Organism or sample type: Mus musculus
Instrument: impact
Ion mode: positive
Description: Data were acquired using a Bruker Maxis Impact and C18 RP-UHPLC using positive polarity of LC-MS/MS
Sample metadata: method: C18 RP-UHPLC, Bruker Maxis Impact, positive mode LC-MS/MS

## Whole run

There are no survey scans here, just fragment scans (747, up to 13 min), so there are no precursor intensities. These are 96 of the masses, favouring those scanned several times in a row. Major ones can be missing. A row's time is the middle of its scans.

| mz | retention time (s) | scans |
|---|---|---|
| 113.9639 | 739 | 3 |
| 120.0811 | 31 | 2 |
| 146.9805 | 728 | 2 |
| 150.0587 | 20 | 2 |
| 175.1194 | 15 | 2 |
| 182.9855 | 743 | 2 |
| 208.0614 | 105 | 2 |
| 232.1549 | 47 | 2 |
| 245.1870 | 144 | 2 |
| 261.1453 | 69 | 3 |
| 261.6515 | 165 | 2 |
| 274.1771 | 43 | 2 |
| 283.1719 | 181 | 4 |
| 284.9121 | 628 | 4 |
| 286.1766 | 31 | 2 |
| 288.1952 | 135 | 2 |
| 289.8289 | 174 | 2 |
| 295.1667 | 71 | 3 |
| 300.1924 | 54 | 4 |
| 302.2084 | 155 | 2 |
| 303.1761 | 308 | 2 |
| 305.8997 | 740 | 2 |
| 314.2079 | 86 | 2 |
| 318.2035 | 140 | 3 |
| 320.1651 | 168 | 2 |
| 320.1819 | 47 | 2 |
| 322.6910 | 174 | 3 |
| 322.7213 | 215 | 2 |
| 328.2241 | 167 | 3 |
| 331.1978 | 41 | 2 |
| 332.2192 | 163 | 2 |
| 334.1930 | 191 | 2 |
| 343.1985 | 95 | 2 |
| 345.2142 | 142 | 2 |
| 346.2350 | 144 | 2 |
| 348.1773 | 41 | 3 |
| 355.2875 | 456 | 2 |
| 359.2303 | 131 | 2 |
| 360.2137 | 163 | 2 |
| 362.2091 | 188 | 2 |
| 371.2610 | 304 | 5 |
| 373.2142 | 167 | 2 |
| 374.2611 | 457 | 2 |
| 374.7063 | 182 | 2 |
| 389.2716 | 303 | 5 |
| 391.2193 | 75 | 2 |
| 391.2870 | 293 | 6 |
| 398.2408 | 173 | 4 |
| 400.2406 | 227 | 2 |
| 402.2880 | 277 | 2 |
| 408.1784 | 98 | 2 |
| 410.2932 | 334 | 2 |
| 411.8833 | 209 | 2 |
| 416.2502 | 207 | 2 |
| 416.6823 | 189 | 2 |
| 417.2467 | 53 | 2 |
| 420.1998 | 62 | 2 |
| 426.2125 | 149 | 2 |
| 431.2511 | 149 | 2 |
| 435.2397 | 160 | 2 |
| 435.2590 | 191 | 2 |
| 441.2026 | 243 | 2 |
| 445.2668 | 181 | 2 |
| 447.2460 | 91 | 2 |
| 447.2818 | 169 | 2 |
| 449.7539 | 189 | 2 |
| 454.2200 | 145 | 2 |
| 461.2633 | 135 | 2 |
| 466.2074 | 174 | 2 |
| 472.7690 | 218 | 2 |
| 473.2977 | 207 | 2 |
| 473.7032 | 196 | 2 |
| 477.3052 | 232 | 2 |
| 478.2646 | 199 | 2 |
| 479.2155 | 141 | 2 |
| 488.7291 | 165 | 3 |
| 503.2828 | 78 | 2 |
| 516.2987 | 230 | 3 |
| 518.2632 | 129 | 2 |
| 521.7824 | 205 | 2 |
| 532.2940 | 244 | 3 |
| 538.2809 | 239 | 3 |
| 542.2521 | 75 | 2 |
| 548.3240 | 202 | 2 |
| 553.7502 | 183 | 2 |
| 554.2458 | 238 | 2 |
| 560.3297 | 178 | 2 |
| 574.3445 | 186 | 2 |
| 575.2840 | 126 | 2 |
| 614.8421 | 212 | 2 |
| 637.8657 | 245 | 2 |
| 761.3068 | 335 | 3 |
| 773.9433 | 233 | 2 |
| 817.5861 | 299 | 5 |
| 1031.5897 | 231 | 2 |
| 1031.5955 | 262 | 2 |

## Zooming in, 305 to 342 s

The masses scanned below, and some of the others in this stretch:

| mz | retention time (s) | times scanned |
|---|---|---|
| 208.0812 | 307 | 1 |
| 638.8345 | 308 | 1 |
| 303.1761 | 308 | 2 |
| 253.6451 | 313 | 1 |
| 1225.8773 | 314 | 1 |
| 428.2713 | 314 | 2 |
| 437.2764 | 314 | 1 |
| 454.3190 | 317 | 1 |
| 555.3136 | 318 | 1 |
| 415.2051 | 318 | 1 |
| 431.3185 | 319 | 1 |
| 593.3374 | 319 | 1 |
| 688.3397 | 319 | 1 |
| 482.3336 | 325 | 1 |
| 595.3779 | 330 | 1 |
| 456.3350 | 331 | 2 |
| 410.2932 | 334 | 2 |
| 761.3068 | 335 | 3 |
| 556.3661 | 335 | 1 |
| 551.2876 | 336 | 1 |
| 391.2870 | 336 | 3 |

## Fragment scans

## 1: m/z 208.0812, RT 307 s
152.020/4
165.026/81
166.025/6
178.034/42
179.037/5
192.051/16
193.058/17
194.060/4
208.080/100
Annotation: Ion C11H14NOS+, likely [M+H]+ of C11H13NOS; structure open. (p = 0.96).
Peaks:
208.080: C11H14NOS+ precursor
178.034: C9H8NOS+ loss of C2H6

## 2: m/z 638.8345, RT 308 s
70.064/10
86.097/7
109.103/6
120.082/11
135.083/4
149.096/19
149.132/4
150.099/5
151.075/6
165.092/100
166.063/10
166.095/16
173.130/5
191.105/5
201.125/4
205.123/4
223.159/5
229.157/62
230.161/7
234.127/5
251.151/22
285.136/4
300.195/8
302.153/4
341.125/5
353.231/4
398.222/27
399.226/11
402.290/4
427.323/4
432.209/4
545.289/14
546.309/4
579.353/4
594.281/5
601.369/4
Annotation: Low-mass fragments fit 109.103 C8H13+, 86.097 C5H12N+, 70.064 C4H8N+. No confident formula. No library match.

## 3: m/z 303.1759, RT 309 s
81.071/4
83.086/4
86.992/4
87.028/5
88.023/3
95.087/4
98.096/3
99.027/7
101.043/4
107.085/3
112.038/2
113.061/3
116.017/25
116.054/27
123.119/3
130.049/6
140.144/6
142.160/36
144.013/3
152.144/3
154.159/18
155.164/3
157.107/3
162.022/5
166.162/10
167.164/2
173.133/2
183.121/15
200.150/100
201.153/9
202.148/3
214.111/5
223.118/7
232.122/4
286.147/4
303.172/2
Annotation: The ion is C14H27N2O3S+.

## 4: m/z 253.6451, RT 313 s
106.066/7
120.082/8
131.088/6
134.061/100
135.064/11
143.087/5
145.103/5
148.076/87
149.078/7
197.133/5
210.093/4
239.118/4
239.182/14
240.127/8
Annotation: No confident formula. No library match.

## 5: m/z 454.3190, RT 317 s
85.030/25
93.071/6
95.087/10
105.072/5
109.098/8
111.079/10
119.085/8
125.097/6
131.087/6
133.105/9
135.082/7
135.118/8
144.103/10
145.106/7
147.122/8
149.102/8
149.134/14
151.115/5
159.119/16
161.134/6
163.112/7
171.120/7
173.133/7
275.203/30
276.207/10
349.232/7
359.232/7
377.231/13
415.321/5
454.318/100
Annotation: [M+H]+ of CAR 18:3;O2, C25H43NO6 (rule-based lipid annotation).
Peaks:
454.318: C25H44NO6+ precursor
275.203: C18H27O2+
173.133: C13H17+
163.112: C11H15O+
161.134: C12H17+
149.134: C11H17+
144.103: C7H14NO2+
135.118: C10H15+
135.082: C9H11O+
131.087: C10H11+
125.097: C8H13O+
95.087: C7H11+
93.071: C7H9+
85.030: C4H5O2+

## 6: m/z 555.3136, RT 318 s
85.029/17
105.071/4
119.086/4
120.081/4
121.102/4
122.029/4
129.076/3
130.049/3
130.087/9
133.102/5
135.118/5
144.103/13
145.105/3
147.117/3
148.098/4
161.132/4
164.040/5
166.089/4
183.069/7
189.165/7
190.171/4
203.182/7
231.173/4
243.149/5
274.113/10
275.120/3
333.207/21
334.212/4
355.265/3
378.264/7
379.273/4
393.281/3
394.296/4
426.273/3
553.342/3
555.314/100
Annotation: Mass differences fit C5H7NO3 to 426.273. Low-mass fragments fit 148.098 C6H14NO3+, 135.118 C10H15+, 133.102 C10H13+, 121.102 C9H13+, 105.071 C8H9+, 85.029 C4H5O2+. No confident formula. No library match.

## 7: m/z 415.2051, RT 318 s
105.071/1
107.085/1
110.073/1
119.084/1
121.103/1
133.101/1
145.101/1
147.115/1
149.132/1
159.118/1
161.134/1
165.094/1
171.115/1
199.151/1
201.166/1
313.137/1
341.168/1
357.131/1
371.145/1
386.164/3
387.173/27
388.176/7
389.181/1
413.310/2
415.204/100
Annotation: The ion is C26H27N2O3+. (p = 0.94). Likely class: Benzopyrans.
Peaks:
415.204: C26H27N2O3+ precursor
387.173: C24H23N2O3+ loss of C2H4
159.118: C12H15+

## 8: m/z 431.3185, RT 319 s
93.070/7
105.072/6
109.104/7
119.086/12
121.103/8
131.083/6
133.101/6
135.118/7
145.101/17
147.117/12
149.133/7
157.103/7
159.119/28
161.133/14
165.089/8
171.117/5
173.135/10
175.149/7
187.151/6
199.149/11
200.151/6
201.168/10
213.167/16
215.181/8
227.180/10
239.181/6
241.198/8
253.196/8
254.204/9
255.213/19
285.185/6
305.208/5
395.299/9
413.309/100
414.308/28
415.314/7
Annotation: The ion is C27H43O4+. (p = 1.00). Likely class: Steroids and steroid derivatives.
Peaks:
413.309: C27H41O3+ loss of H2O
395.299: C27H39O2+ loss of 2 H2O
285.185: C19H25O2+
255.213: C19H27+
253.196: C19H25+
241.198: C18H25+
239.181: C18H23+
227.180: C17H23+
215.181: C16H23+
199.149: C15H19+
187.151: C14H19+
175.149: C13H19+
171.117: C13H15+
161.133: C12H17+
159.119: C12H15+
157.103: C12H13+
149.133: C11H17+
145.101: C11H13+
135.118: C10H15+
121.103: C9H13+
119.086: C9H11+
93.070: C7H9+

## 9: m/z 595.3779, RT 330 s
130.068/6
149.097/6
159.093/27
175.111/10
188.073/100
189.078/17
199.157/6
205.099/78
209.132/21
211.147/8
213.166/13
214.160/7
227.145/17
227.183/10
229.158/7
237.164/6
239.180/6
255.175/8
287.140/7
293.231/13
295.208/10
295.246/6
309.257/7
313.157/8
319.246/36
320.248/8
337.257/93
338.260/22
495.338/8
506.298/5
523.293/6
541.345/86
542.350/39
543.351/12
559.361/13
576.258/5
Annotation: Level 2: Trp-CA | C35H50N2O6 | [M+H]+ | CC(CCC(=O)NC(Cc1c[nH]c2ccccc12)C(=O)O)C1CCC2C3C(O)CC4CC(O)CCC4(C)C3CC(O)C12C.
Peaks:
541.345: C35H45N2O3+ loss of 3 H2O
495.338: C34H43N2O+
337.257: C24H33O+
319.246: C24H31+
309.257: C18H33N2O2+
295.246: C22H31+
295.208: C21H27O+
287.140: C16H19N2O3+ (piece *C(C)CCC(=O)NC(Cc1c[nH]c2ccccc12)C(=O)O)
255.175: C18H23O+
239.180: C18H23+
237.164: C18H21+
227.183: C17H23+
227.145: C16H19O+
213.166: C16H21+
211.147: C11H19N2O2+
209.132: C16H17+
205.099: C11H13N2O2+ (piece *NC(Cc1c[nH]c2ccccc12)C(=O)O)
188.073: C11H10NO2+ (piece *C(Cc1c[nH]c2ccccc12)C(=O)O)
159.093: C10H11N2+ tryptophan immonium

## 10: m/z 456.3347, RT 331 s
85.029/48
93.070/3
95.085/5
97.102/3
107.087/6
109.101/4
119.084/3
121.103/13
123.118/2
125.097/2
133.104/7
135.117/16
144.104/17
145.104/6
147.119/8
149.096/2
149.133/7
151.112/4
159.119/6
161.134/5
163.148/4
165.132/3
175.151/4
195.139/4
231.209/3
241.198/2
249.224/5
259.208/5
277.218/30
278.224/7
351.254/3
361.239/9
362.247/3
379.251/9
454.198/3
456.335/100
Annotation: Fragments are those of a acylcarnitine. Mass fits CAR 18:2;O2, C25H45NO6, as [M+H]+. Only the carbons, unsaturation and extra oxygens of the chain are known.
Peaks:
456.335: C25H46NO6+ precursor
379.251: C22H35O5+
361.239: C22H33O4+
351.254: C21H35O4+
277.218: C18H29O2+
249.224: C17H29O+
241.198: C18H25+
195.139: C12H19O2+
161.134: C12H17+
151.112: C10H15O+
149.133: C11H17+
149.096: C10H13O+
144.104: C7H14NO2+
135.117: C10H15+
125.097: C8H13O+
123.118: C9H15+
121.103: C9H13+
109.101: C8H13+
107.087: C8H11+
97.102: C7H13+
95.085: C7H11+
93.070: C7H9+
85.029: C4H5O2+

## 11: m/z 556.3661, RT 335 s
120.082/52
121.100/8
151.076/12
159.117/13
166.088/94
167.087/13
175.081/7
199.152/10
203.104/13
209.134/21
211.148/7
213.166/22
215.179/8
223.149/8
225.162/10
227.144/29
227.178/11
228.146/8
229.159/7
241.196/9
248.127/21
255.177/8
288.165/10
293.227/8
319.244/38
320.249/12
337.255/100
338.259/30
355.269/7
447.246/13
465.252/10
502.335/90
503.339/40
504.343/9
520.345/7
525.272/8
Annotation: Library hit: Phe-CA; C33H49NO6; [M+H]+; CC(CCC(=O)NC(Cc1ccccc1)C(=O)O)C1CCC2C3C(O)CC4CC(O)CCC4(C)C3CC(O)C12C.
Peaks:
520.345: C33H46NO4+ loss of 2 H2O
502.335: C33H44NO3+ loss of 3 H2O
337.255: C24H33O+
319.244: C24H31+
293.227: C22H29+
255.177: C18H23O+
241.196: C18H25+
229.159: C16H21O+
227.144: C16H19O+
223.149: C17H19+
213.166: C16H21+
211.148: C16H19+
209.134: C16H17+
167.087: C13H11+
166.088: C9H12NO2+ (piece *NC(Cc1ccccc1)C(=O)O)
159.117: C12H15+

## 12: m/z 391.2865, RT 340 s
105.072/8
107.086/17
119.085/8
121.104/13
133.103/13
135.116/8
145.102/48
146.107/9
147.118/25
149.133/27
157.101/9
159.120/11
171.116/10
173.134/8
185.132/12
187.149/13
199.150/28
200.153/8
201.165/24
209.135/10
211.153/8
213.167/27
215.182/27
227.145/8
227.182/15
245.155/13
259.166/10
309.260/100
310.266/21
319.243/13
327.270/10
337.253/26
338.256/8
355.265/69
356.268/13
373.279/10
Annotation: Putatively 12-Ketolithocholic acid (C24H38O4, [M+H]+): CC(CCC(=O)O)C1CCC2C3CCC4CC(O)CCC4(C)C3CC(=O)C12C.
Peaks:
355.265: C24H35O2+ loss of 2 H2O
337.253: C24H33O+ loss of 3 H2O
327.270: C23H35O+ loss of CH2O2 + H2O
319.243: C24H31+
309.260: C23H33+
245.155: C16H21O2+
227.182: C17H23+
215.182: C16H23+
213.167: C16H21+
209.135: C16H17+
201.165: C15H21+
199.150: C15H19+
187.149: C14H19+
173.134: C13H17+
157.101: C12H13+
149.133: C11H17+
145.102: C11H13+
133.103: C10H13+
119.085: C9H11+
107.086: C8H11+
105.072: C8H9+

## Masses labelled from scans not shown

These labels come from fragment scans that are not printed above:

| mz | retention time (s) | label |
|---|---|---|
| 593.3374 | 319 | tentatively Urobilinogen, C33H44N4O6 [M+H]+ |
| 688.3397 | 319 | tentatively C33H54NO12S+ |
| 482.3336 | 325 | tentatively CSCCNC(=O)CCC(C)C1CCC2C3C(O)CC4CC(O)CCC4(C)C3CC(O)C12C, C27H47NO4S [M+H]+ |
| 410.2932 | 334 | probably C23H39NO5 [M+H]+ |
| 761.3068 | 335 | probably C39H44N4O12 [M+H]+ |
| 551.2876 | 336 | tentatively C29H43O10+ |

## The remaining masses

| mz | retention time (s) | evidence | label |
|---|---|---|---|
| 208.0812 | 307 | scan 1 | probably C11H13NOS [M+H]+ |
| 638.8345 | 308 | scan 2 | unknown |
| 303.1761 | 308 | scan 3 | probably C14H27N2O3S+ |
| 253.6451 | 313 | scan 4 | unknown |
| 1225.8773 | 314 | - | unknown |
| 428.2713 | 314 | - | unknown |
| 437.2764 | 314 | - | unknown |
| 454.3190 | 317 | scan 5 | CAR 18:3;O2, C25H43NO6 [M+H]+ |
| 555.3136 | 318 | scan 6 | unknown |
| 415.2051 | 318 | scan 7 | C26H27N2O3+ |
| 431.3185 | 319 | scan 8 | C27H43O4+ |
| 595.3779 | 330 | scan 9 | putatively Trp-CA, C35H50N2O6 [M+H]+ |
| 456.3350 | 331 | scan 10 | CAR 18:2;O2, C25H45NO6 [M+H]+ |
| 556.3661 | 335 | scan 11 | putatively Phe-CA, C33H49NO6 [M+H]+ |
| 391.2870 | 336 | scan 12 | putatively 12-Ketolithocholic acid, C24H38O4 [M+H]+ |